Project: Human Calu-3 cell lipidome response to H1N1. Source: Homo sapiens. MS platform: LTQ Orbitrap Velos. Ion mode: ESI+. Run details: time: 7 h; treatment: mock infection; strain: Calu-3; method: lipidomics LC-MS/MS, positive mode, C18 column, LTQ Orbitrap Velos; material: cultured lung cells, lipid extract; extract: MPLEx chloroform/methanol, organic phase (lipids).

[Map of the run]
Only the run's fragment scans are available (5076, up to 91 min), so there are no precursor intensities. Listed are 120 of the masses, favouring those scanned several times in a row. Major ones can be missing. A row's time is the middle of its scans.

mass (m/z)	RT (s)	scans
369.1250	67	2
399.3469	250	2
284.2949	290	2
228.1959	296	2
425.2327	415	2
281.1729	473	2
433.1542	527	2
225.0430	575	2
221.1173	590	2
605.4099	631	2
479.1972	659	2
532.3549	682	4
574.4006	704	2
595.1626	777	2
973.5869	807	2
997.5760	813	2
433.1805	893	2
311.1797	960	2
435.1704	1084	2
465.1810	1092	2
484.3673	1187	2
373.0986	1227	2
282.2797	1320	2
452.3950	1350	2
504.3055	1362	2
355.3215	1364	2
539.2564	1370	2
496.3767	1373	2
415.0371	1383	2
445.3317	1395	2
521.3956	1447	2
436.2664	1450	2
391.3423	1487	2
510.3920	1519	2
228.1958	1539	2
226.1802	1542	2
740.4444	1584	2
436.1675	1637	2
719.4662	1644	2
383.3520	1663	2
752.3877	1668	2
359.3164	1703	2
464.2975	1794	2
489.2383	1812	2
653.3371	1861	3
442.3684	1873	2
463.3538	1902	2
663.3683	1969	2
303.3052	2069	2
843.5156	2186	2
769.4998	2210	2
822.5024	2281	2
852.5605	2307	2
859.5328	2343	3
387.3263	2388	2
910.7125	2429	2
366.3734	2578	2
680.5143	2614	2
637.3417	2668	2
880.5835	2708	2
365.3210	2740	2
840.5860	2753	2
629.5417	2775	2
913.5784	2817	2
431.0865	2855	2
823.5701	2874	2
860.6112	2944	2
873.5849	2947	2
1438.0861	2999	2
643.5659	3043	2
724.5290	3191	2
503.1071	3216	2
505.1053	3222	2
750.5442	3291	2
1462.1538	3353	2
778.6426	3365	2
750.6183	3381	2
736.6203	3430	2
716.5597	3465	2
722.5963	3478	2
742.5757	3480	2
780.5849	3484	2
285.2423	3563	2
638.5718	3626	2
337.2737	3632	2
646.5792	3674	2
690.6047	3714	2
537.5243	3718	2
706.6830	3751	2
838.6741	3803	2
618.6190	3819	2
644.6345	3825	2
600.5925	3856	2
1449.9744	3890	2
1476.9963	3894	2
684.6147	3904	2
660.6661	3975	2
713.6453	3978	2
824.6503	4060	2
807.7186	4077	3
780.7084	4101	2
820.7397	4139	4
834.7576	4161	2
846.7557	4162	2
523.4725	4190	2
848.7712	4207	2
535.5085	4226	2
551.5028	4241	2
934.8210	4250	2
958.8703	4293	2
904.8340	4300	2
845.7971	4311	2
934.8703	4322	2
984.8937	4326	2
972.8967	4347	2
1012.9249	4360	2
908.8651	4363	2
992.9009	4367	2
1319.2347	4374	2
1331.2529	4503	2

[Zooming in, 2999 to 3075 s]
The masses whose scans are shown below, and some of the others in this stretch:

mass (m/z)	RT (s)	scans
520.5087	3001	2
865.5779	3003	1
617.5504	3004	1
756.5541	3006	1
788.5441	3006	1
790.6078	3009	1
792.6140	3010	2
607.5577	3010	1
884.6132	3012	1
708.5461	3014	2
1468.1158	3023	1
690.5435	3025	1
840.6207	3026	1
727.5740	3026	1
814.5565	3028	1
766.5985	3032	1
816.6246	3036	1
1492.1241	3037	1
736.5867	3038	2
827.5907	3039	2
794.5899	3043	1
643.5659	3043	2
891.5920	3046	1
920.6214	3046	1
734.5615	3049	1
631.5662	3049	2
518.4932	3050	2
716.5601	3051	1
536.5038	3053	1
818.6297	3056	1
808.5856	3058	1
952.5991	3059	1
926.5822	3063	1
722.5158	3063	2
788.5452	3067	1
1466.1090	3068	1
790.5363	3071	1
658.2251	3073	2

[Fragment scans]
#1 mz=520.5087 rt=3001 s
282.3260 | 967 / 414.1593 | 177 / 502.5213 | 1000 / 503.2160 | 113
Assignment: Ion formula C34H66NO2+; adduct and structure open. A better scan would help confirm this.

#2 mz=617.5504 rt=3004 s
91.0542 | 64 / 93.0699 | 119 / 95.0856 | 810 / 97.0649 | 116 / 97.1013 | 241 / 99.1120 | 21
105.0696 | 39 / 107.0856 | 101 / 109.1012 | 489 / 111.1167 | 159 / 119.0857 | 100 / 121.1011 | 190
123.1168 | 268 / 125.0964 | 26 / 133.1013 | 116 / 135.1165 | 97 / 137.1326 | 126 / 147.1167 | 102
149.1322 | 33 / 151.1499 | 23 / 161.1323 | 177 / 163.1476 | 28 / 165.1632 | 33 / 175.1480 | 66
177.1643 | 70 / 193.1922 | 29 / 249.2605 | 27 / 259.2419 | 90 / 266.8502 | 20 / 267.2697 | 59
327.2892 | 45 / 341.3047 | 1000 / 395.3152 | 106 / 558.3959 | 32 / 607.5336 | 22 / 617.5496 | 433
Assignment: Ion formula probably C40H73O4+.
Fragment ions: m/z 91.0542 C7H7+; m/z 93.0699 C7H9+; m/z 95.0856 C7H11+; m/z 97.0649 C6H9O+; m/z 97.1013 C7H13+; m/z 107.0856 C8H11+; m/z 109.1012 C8H13+; m/z 111.1167 C8H15+; m/z 119.0857 C9H11+; m/z 121.1011 C9H13+; m/z 123.1168 C9H15+; m/z 133.1013 C10H13+; m/z 135.1165 C10H15+; m/z 137.1326 C10H17+; m/z 147.1167 C11H15+; m/z 161.1323 C12H17+; m/z 175.1480 C13H19+; m/z 177.1643 C13H21+; m/z 259.2419 C19H31+; m/z 327.2892 C20H39O3+; m/z 341.3047 C21H41O3+; m/z 395.3152 C24H43O4+; m/z 617.5496 precursor

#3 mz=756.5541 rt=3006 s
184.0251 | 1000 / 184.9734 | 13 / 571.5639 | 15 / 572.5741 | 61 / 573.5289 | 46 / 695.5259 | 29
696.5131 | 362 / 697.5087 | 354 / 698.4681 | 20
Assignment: Ion formula probably C42H79NO8P+. A better scan would help confirm this.

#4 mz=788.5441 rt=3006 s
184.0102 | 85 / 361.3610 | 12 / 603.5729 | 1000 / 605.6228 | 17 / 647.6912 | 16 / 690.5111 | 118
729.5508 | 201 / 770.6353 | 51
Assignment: Ion formula probably C42H79NO10P+.
Fragment ions: m/z 603.5729 C40H75O3+

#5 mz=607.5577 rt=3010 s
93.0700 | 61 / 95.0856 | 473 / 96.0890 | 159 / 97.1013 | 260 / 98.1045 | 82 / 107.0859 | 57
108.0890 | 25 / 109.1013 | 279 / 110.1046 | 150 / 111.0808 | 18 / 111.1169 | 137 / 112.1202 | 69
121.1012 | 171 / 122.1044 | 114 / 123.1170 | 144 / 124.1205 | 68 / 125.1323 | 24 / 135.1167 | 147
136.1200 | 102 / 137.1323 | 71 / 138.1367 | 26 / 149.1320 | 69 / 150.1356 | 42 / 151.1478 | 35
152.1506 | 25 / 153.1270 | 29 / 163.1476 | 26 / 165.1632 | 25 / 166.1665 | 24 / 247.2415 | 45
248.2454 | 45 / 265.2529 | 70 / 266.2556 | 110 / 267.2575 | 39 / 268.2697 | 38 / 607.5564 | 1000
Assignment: Small ions: 165.1632 C12H21+, 163.1476 C12H19+, 151.1478 C11H19+, 149.1320 C11H17+, 137.1323 C10H17+, 135.1167 C10H15+, 125.1323 C9H17+, 123.1170 C9H15+, 121.1012 C9H13+, 111.1169 C8H15+, 109.1013 C8H13+, 107.0859 C8H11+, 97.1013 C7H13+, 95.0856 C7H11+, 93.0700 C7H9+.

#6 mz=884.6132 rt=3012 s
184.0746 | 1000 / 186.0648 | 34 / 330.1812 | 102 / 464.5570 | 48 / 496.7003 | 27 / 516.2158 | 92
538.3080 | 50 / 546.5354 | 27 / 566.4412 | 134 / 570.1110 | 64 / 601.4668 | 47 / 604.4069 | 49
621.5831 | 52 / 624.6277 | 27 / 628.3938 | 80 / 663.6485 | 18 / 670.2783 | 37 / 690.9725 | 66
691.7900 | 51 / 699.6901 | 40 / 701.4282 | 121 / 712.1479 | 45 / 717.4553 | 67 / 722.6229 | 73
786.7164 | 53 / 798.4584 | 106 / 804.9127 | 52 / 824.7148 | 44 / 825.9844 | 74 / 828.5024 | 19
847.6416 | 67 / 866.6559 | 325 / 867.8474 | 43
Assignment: Lipid: PC 44:9 (C52H86NO8P, [M+H]+). Sum composition; the individual chains are not resolved.
Fragment ions: m/z 516.2158 C27H35NO7P+; m/z 538.3080 C32H45NO4P+; m/z 621.5831 C40H77O4+

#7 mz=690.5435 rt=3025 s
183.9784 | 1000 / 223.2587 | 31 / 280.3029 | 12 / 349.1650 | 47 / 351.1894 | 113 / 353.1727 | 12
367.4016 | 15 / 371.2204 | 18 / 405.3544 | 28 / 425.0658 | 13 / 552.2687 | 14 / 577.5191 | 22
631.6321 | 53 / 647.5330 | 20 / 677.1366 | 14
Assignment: Ion formula probably C38H77NO7P+. A better scan would help confirm this.

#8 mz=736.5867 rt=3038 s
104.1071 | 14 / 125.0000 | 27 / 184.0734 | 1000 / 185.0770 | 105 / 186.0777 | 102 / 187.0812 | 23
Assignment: A weak lead: PC O-32:0;O, C40H82NO8P, [M+H]+.
Fragment ions: m/z 184.0734 C5H15NO4P+

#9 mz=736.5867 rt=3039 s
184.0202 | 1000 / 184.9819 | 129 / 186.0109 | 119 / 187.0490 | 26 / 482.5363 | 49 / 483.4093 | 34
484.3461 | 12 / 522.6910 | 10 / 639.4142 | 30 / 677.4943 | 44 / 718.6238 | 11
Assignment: Ion formula probably C40H83NO8P+. A better scan would help confirm this.

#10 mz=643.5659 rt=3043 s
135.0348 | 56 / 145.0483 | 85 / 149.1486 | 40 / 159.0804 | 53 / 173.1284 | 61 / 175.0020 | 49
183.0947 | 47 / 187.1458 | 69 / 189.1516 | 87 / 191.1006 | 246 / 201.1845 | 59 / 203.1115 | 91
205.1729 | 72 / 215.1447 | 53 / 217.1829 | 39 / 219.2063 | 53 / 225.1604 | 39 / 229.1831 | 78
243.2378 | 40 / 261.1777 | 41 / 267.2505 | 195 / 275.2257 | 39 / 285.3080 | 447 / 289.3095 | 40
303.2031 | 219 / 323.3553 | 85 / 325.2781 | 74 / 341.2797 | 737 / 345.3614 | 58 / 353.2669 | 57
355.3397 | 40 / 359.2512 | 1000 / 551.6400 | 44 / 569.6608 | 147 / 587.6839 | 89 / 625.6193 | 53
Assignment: Ion formula probably C42H75O4+.

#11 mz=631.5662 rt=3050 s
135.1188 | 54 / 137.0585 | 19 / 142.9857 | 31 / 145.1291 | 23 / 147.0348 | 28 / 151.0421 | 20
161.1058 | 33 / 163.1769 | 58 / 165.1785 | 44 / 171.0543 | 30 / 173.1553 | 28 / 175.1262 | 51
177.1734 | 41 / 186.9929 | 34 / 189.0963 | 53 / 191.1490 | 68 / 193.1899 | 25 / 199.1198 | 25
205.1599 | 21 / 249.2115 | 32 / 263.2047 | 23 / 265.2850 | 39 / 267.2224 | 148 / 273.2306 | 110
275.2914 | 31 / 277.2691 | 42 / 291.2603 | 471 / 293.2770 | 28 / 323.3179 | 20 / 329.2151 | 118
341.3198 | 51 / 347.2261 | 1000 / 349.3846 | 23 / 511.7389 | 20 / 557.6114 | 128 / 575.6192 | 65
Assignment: Ion formula probably C41H75O4+.

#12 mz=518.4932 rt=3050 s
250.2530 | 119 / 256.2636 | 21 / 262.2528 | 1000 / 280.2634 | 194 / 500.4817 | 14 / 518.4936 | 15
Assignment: Ion formula C34H64NO2+; adduct and structure open.
Fragment ions: m/z 250.2530 C17H32N+; m/z 262.2528 C18H32N+; m/z 280.2634 C18H34NO+; m/z 518.4936 precursor

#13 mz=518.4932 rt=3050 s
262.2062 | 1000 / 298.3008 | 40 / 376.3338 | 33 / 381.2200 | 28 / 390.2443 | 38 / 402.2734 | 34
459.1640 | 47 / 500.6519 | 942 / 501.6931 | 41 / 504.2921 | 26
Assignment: Ion formula C34H64NO2+; adduct and structure open. A better scan would help confirm this. Some main peaks are unassigned, so the spectrum may be mixed.

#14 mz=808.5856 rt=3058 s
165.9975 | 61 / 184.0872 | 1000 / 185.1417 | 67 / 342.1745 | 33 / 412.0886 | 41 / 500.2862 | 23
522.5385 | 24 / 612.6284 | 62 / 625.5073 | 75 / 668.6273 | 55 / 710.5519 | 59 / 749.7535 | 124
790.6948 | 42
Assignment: Ion formula probably C46H83NO8P+. A better scan would help confirm this.

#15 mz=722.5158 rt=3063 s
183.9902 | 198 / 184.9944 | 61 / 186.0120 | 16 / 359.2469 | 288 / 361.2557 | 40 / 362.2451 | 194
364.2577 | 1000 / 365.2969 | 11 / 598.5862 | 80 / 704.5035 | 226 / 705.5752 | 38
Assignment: Ion formula probably C41H73NO7P+.

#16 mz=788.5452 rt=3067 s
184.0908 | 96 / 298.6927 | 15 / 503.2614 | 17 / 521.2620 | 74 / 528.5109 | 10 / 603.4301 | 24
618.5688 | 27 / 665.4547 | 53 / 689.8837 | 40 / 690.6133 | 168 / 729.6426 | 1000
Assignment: Ion formula C42H79NO10P+; adduct and structure open. A better scan would help confirm this. Some main peaks are unassigned, so the spectrum may be mixed.

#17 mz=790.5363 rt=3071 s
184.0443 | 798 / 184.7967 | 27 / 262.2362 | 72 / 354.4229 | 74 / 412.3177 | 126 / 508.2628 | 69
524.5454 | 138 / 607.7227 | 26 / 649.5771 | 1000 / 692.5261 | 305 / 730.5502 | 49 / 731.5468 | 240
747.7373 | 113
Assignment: Ion formula probably C45H77NO8P+. A better scan would help confirm this.

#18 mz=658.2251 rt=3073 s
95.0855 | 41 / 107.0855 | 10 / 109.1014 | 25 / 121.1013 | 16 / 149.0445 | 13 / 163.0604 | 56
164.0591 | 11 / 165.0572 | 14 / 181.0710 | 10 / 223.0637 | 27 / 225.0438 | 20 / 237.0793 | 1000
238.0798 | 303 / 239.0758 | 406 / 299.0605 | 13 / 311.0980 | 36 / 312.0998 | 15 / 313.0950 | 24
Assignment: Tentative formulas, best first: C31H36N3O13+ 0.16. Small ions: 163.0604 C6H11O5+.

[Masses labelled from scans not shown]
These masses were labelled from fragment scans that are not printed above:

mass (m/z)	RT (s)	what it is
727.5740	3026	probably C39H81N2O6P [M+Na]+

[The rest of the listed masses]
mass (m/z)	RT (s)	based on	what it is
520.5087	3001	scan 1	probably C34H66NO2+
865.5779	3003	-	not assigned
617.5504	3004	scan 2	tentatively C40H73O4+
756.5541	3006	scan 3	tentatively C42H79NO8P+
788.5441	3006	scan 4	tentatively C42H79NO10P+
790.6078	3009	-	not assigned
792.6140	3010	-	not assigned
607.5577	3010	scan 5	not assigned
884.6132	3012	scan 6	PC 44:9, C52H86NO8P [M+H]+
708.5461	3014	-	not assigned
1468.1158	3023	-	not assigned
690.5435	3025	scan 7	tentatively C38H77NO7P+
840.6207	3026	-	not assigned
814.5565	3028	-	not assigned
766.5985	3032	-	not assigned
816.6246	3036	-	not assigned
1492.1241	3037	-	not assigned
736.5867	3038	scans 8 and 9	tentatively PC O-32:0;O, C40H82NO8P [M+H]+
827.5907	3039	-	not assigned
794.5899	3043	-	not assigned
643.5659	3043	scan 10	tentatively C42H75O4+
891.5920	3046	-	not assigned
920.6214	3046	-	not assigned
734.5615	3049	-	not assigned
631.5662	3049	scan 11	tentatively C41H75O4+
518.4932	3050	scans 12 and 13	C34H64NO2+
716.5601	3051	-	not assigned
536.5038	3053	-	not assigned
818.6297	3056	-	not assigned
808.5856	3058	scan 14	tentatively C46H83NO8P+
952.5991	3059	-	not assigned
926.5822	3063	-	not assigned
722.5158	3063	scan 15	tentatively C41H73NO7P+
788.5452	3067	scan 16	probably C42H79NO10P+ (the spectrum may be mixed)
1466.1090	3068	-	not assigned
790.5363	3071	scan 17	tentatively C45H77NO8P+
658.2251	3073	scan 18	not assigned